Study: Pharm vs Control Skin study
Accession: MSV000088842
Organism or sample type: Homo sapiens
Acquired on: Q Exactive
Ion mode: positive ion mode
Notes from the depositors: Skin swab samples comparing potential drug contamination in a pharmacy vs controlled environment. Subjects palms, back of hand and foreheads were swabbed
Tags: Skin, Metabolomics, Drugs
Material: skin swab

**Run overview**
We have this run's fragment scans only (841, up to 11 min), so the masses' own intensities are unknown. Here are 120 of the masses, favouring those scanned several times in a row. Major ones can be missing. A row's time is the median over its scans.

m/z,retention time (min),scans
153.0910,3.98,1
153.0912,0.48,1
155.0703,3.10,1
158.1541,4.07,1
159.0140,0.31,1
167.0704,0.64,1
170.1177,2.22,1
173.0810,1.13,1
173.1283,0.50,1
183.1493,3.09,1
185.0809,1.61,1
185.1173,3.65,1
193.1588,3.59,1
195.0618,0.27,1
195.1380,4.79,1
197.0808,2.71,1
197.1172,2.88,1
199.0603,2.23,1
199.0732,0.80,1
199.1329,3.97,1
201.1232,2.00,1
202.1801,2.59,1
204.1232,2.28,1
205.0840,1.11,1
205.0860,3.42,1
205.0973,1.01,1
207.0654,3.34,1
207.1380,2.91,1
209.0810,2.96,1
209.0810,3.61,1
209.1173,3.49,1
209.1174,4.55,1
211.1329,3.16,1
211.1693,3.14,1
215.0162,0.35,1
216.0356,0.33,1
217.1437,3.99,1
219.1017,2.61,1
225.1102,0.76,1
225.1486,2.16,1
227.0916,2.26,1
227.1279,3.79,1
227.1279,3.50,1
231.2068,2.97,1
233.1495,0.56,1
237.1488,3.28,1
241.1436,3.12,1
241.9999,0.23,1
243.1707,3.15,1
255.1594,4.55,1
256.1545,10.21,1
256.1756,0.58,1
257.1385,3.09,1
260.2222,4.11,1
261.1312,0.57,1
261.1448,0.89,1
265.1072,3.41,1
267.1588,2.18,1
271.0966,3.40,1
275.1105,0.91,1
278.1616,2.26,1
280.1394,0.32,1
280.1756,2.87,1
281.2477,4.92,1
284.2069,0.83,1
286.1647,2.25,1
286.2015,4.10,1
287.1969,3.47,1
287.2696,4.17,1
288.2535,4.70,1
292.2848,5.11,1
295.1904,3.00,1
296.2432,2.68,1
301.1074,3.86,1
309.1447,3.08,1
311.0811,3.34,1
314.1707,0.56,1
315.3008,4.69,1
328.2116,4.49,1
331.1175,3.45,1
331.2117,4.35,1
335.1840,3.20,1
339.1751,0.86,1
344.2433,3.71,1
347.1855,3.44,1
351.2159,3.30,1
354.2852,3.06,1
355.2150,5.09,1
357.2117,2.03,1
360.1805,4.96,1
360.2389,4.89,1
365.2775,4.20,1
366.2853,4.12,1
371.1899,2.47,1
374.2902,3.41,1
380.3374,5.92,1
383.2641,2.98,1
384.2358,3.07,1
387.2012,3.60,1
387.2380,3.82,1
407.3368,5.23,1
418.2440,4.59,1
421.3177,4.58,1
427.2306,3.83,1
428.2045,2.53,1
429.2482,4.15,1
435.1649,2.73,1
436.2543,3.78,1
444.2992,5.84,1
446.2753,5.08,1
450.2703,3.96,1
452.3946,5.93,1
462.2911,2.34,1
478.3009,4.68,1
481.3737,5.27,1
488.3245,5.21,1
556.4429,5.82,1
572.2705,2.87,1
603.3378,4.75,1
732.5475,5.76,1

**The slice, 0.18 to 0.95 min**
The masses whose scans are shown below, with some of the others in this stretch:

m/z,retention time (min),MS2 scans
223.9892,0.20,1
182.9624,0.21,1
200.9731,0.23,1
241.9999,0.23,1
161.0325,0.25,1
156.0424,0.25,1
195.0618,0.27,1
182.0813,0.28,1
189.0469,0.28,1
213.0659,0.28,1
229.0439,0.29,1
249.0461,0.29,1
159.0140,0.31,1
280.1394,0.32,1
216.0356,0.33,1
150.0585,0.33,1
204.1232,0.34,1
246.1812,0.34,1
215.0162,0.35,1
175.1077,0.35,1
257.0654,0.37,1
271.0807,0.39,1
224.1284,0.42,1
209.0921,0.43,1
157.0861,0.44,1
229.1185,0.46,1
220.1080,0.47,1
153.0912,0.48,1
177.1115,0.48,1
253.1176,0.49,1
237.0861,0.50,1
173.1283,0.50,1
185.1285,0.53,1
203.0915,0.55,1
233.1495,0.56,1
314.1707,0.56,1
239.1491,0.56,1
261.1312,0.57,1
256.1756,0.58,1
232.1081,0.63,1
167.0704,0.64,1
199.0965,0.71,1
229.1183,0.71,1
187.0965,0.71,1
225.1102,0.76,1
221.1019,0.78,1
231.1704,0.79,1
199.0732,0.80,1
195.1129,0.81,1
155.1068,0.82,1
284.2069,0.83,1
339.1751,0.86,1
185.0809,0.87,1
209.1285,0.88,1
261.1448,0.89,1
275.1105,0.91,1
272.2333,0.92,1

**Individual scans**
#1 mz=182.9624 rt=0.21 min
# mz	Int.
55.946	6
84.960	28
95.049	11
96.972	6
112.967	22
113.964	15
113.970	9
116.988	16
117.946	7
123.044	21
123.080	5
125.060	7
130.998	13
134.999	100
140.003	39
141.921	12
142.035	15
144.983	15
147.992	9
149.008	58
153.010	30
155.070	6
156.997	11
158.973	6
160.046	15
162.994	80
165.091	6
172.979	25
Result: No formula scored well. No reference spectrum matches.

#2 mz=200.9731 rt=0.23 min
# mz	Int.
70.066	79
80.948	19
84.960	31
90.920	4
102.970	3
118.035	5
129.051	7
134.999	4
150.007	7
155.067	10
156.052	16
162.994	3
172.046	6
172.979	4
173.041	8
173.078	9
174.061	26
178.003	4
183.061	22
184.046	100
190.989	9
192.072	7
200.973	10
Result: Reads as calcium adduct ion (CaC8H3NO3+). (p = 0.51)

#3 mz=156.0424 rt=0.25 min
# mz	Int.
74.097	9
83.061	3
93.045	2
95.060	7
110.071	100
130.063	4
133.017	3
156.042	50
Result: No formula scored well. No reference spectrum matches.

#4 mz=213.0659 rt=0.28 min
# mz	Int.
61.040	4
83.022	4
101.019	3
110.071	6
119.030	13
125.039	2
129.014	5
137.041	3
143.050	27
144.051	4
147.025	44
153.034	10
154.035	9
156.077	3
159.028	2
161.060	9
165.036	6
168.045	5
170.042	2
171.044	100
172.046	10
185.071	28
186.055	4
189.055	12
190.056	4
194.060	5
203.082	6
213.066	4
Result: Tentative composition C12H9N2O2+. The call may need more than this one scan. (p = 0.69).
Peak formulas, by exact mass:
- 143.050 C10H7O+
- 168.045 C11H6NO+
- 171.044 C11H7O2+
- 185.071 C11H9N2O+
- 186.055 C11H8NO2+
- 213.066 C12H9N2O2+ (precursor)
Structure candidates for C12H8N2O2 [M+H]+, most likely first:
- 2-Amino-3H-phenoxazin-3-one, Nc1cc2nc3ccccc3oc-2cc1=O 55%
- not listed 45%

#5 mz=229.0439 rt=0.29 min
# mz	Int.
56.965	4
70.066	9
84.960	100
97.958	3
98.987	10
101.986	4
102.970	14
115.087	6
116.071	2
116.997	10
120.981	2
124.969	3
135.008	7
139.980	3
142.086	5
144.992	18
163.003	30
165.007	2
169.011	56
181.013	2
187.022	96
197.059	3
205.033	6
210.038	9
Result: No formula scored well. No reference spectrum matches.

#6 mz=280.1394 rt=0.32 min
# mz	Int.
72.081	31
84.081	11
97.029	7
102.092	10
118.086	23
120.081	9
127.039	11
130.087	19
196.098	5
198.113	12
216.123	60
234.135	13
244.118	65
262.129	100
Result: C11H22NO7+; most likely C11H21NO7 as [M+H]+. No structure assigned. (p = 0.98).
Peak formulas, by exact mass:
- 72.081 C4H10N+
- 84.081 C5H10N+
- 97.029 C5H5O2+
- 102.092 C5H12NO+
- 118.086 C5H12NO2+
- 120.081 C8H10N+
- 127.039 C6H7O3+
- 130.087 C6H12NO2+
- 196.098 C10H14NO3+
- 198.113 C10H16NO3+
- 216.123 C10H18NO4+
- 244.118 C11H18NO5+
- 262.129 C11H20NO6+
Structure candidates for C11H21NO7 [M+H]+, most likely first:
- N-(1-Deoxy-1-fructosyl)valine, CC(C)C(NCC1(O)OC(CO)C(O)C1O)C(=O)O 16%
- CC(C)C(NCC(=O)C(O)C(O)C(O)CO)C(=O)O 8%
- N-(1-deoxy-fructopyranos-1-yl)-valine betaine, CC(C)C(NCC1(O)OCC(O)C(O)C1O)C(=O)O 7%
- not listed 69%

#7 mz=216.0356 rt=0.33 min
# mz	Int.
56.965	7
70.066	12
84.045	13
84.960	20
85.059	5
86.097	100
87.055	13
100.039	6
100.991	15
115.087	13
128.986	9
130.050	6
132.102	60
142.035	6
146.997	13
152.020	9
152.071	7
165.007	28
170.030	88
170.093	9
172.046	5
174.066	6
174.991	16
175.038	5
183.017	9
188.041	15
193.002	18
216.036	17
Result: Losses from the precursor: CO to 188.041, CH2O2 to 170.030. No formula scored well. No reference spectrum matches.

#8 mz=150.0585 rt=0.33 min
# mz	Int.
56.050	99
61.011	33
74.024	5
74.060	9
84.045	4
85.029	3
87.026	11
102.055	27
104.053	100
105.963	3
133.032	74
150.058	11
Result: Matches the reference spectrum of Methionine. Formula C5H11NO2S, ion [M+H]+, structure CSCCC(N)C(=O)O.
Peak formulas, by exact mass:
- 56.050 C3H6N+
- 61.011 C2H5S+
- 74.024 C2H4NO2+
- 74.060 C3H8NO+
- 84.045 C4H6NO+
- 85.029 C4H5O2+
- 87.026 C4H7S+
- 102.055 C4H8NO2+
- 104.053 C4H10NS+
- 133.032 C5H9O2S+
- 150.058 C5H12NO2S+ (precursor)

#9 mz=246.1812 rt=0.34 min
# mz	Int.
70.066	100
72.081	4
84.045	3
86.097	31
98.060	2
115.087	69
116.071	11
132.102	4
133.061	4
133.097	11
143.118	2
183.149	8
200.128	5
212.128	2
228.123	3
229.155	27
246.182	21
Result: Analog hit: H-Lys-Leu-OH | CC(C)CC(NC(=O)C(N)CCCCN)C(=O)O | [M+H]+ | delta -14.0157 | -CH2. (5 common, 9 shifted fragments) So [M+H]+ of C11H23N3O3. Reads as one CH2 fewer (demethylated form or lower homolog). The scaffold is a hypothesis.
Peak formulas, by exact mass:
- 70.066 C4H8N+
- 72.081 C4H10N+
- 84.045 C4H6NO+
- 86.097 C5H12N+
- 115.087 C5H11N2O+
- 116.071 C5H10NO2+
- 132.102 C6H14NO2+
- 133.061 C4H9N2O3+
- 133.097 C5H13N2O2+
- 143.118 C7H15N2O+
- 183.149 C10H19N2O+
- 229.155 C11H21N2O3+
- 246.182 C11H24N3O3+ (precursor)

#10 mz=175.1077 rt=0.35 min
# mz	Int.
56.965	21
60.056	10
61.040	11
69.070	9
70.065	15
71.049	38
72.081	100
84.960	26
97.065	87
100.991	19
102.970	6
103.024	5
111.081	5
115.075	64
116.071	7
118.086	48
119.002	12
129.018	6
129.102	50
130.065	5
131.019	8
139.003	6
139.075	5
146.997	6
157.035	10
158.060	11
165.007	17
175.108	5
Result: C7H15N2O3+; most likely C7H14N2O3 as [M+H]+. No structure assigned. (p = 0.96).
Peak formulas, by exact mass:
- 69.070 C5H9+
- 70.065 C4H8N+
- 71.049 C4H7O+
- 72.081 C4H10N+
- 97.065 C6H9O+
- 115.075 C6H11O2+
- 116.071 C5H10NO2+
- 118.086 C5H12NO2+
- 129.102 C6H13N2O+
- 175.108 C7H15N2O3+ (precursor)
Structure candidates for C7H14N2O3 [M+H]+, most likely first:
- Gly-Val, CC(C)C(NC(=O)CN)C(=O)O 20%
- not listed 80%

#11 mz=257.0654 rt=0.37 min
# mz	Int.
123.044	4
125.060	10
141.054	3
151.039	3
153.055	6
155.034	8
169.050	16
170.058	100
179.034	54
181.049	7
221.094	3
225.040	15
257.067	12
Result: C11H13O7+; most likely C11H12O7 as [M+H]+. No structure assigned. (p = 0.76).
Peak formulas, by exact mass:
- 125.060 C7H9O2+
- 153.055 C8H9O3+
- 155.034 C7H7O4+
- 169.050 C8H9O4+
- 170.058 C8H10O4+•
- 179.034 C9H7O4+
- 181.049 C9H9O4+
- 225.040 C10H9O6+
- 257.067 C11H13O7+ (precursor)

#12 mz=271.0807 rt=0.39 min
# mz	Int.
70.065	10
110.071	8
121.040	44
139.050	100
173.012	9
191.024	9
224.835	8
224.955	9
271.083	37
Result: Low-mass fragments fit 139.050 C6H7N2O2+, 110.071 C5H8N3+, 70.065 C4H8N+. No formula scored well. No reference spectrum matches.

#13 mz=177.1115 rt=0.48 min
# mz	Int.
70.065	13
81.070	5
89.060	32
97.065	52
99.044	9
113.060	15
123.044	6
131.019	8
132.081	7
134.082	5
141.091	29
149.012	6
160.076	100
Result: Losses from the precursor: 2 H2O to 141.091. Low-mass fragments fit 89.060 C4H9O2+, 70.065 C4H8N+. No formula scored well. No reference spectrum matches.

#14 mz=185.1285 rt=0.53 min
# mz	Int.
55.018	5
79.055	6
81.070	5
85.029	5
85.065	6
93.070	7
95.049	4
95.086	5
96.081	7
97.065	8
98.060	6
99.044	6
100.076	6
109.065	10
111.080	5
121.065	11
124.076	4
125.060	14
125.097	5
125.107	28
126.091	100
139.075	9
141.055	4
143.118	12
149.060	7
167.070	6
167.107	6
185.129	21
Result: C9H17N2O2+; most likely C9H16N2O2 as [M+H]+. No structure assigned. This scan alone may not settle the call. (p = 0.84).
Peak formulas, by exact mass:
- 55.018 C3H3O+
- 79.055 C6H7+
- 81.070 C6H9+
- 85.029 C4H5O2+
- 85.065 C5H9O+
- 93.070 C7H9+
- 95.049 C6H7O+
- 95.086 C7H11+
- 96.081 C6H10N+
- 97.065 C6H9O+
- 98.060 C5H8NO+
- 99.044 C5H7O2+
- 100.076 C5H10NO+
- 109.065 C7H9O+
- 111.080 C7H11O+
- 121.065 C8H9O+
- 124.076 C7H10NO+
- 125.060 C7H9O2+
- 125.097 C8H13O+
- 125.107 C7H13N2+
- 126.091 C7H12NO+
- 139.075 C8H11O2+
- 143.118 C7H15N2O+
- 185.129 C9H17N2O2+ (precursor)
Structure candidates for C9H16N2O2 [M+H]+, most likely first:
- N-[3-(2-oxopyrrolidin-1-yl)propyl]acetamide, CC(=O)NCCCN1CCCC1=O 22%
- N-(4-acetamidobutyl)prop-2-enamide, C=CC(=O)NCCCCNC(C)=O (in silico) 3%
- not listed 75%

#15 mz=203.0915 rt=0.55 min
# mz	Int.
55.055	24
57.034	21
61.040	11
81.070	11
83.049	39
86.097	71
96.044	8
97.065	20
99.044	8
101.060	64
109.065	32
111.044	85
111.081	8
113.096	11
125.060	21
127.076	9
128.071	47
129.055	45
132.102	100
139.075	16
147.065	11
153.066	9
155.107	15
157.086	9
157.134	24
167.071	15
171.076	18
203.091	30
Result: Losses from the precursor: 2 H2O to 167.071, CH2O2 + H2O to 139.075, C6H10O4 to 57.034. Low-mass fragments fit 171.076 C7H11N2O3+, 155.107 C9H15O2+, 147.065 C6H11O4+, 139.075 C8H11O2+, 129.055 C6H9O3+, 128.071 C6H10NO2+, 127.076 C7H11O2+, 125.060 C7H9O2+, 113.096 C7H13O+, 111.081 C7H11O+, 111.044 C6H7O2+, 109.065 C7H9O+, 101.060 C5H9O2+, 99.044 C5H7O2+, 97.065 C6H9O+, 96.044 C5H6NO+, 83.049 C5H7O+, 81.070 C6H9+, 57.034 C3H5O+. No formula scored well. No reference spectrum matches.

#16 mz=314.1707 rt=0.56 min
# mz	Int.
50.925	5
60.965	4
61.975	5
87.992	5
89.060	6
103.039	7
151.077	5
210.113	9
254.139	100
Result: Low-mass fragments fit 103.039 C4H7O3+, 89.060 C4H9O2+. Ranked ion formulas (unconfirmed): C14H24N3O5+, score 0.19. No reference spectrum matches.

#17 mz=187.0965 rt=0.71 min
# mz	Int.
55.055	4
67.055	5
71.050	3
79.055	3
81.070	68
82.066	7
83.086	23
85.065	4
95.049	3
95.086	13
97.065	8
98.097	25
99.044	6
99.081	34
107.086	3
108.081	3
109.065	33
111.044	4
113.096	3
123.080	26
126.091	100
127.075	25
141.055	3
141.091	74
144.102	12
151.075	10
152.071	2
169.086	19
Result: C9H15O4+; most likely C9H14O4 as [M+H]+. No structure assigned. (p = 0.91).
Peak formulas, by exact mass:
- 67.055 C5H7+
- 81.070 C6H9+
- 83.086 C6H11+
- 85.065 C5H9O+
- 95.086 C7H11+
- 97.065 C6H9O+
- 99.044 C5H7O2+
- 99.081 C6H11O+
- 109.065 C7H9O+
- 123.080 C8H11O+
- 127.075 C7H11O2+
- 141.091 C8H13O2+
- 151.075 C9H11O2+
- 169.086 C9H13O3+

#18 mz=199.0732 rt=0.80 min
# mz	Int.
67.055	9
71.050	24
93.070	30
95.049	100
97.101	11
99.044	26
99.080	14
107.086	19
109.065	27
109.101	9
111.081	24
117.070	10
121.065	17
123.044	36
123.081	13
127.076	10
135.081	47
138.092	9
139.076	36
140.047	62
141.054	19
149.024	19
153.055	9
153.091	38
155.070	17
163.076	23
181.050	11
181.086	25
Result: Low-mass fragments fit 155.070 C8H11O3+, 153.055 C8H9O3+, 135.081 C9H11O+, 127.076 C7H11O2+, 123.081 C8H11O+, 123.044 C7H7O2+, 121.065 C8H9O+, 117.070 C9H9+, 111.081 C7H11O+, 109.065 C7H9O+, 107.086 C8H11+, 99.080 C6H11O+, 99.044 C5H7O2+, 95.049 C6H7O+, 93.070 C7H9+, 71.050 C4H7O+. No formula scored well. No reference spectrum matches.

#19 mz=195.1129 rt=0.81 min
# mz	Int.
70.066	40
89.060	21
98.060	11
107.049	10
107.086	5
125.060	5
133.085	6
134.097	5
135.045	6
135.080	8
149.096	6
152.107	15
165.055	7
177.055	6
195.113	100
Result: C10H15N2O2+; most likely C10H14N2O2 as [M+H]+. No structure assigned. (p = 0.77).
Peak formulas, by exact mass:
- 70.066 C4H8N+
- 98.060 C5H8NO+
- 107.049 C7H7O+
- 107.086 C8H11+
- 125.060 C7H9O2+
- 134.097 C9H12N+
- 135.045 C8H7O2+
- 135.080 C9H11O+
- 152.107 C9H14NO+
- 195.113 C10H15N2O2+ (precursor)
Structure candidates for C10H14N2O2 [M+H]+, most likely first:
- O=C1C2CCCN2C(=O)C2CCCN12 41%
- C=CCC1NC(=O)C2CCCN2C1=O 6%
- not listed 53%

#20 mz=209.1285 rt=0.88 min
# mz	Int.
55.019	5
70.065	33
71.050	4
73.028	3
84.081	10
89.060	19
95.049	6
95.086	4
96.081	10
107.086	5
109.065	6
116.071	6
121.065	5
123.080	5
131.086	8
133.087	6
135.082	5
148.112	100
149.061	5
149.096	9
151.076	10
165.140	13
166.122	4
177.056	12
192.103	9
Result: Tentative composition C11H17N2O2+. The call may need more than this one scan. (p = 0.79).
Peak formulas, by exact mass:
- 55.019 C3H3O+
- 70.065 C4H8N+
- 84.081 C5H10N+
- 95.049 C6H7O+
- 96.081 C6H10N+
- 107.086 C8H11+
- 109.065 C7H9O+
- 116.071 C5H10NO2+
- 121.065 C8H9O+
- 123.080 C8H11O+
- 131.086 C10H11+
- 148.112 C10H14N+
- 149.096 C10H13O+
- 151.076 C9H11O2+
- 166.122 C10H16NO+
- 192.103 C11H14NO2+

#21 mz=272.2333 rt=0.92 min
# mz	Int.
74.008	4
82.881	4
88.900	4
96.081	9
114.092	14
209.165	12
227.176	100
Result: Losses from the precursor: C2H7N to 227.176. Ranked ion formulas (unconfirmed): C14H30N3O2+, score 0.77. If right, neutral C14H29N3O2, [M+H]+. Assuming C14H30N3O2+: assigned product ions: 227.176 C12H23N2O2+, 209.165 C12H21N2O+, 114.092 C6H12NO+, 96.081 C6H10N+. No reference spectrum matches.

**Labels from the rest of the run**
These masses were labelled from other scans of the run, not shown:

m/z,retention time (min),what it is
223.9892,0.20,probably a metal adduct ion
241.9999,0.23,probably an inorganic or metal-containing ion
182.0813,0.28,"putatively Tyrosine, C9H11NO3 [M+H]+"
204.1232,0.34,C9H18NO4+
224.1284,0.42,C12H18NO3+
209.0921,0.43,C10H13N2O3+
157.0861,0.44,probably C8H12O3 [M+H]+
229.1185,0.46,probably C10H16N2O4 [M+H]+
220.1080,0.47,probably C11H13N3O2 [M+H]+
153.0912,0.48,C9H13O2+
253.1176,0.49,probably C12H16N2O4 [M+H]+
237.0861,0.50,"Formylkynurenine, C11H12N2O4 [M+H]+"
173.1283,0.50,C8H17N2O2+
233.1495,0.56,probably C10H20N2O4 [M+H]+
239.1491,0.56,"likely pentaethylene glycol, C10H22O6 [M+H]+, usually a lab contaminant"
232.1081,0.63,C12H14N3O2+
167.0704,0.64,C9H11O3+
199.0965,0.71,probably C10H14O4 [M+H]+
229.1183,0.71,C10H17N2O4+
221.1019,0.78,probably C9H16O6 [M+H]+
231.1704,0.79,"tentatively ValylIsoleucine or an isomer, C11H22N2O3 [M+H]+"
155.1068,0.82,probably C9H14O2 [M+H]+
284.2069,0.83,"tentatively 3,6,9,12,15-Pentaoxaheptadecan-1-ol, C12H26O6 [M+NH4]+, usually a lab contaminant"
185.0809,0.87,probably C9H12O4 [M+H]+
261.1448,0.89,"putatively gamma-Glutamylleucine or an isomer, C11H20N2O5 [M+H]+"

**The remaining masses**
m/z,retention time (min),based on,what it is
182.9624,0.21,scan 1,unknown
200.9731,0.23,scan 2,probably a calcium adduct ion
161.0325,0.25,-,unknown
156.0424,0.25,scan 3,unknown
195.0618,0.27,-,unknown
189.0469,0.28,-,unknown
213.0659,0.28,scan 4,tentatively C12H9N2O2+
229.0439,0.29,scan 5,unknown
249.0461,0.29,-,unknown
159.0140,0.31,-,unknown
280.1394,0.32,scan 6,probably C11H21NO7 [M+H]+
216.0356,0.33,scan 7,unknown
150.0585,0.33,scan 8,"putatively Methionine, C5H11NO2S [M+H]+"
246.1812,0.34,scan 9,probably C11H23N3O3 [M+H]+
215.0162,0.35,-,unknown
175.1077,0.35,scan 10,probably C7H14N2O3 [M+H]+
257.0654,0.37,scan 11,probably C11H12O7 [M+H]+
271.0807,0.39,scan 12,unknown
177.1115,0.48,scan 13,unknown
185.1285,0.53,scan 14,probably C9H16N2O2 [M+H]+
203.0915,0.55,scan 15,unknown
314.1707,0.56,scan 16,unknown
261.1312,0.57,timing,"probably [M+Na]+ of the molecule that gives 239.1491 (likely pentaethylene glycol), usually a lab contaminant"
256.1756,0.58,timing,"probably [M+NH4]+ of the molecule that gives 239.1491 (likely pentaethylene glycol), usually a lab contaminant"
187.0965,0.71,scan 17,probably C9H14O4 [M+H]+
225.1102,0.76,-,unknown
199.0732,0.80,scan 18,unknown
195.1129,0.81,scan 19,probably C10H14N2O2 [M+H]+
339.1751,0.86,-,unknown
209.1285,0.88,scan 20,tentatively C11H17N2O2+
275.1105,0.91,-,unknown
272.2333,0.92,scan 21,unknown

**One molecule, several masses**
- At 0.56 min, 3 masses probably come from one molecule, likely pentaethylene glycol (C10H22O6), usually a lab contaminant: 239.1491 [M+H]+, 261.1312 [M+Na]+ and 256.1756 [M+NH4]+.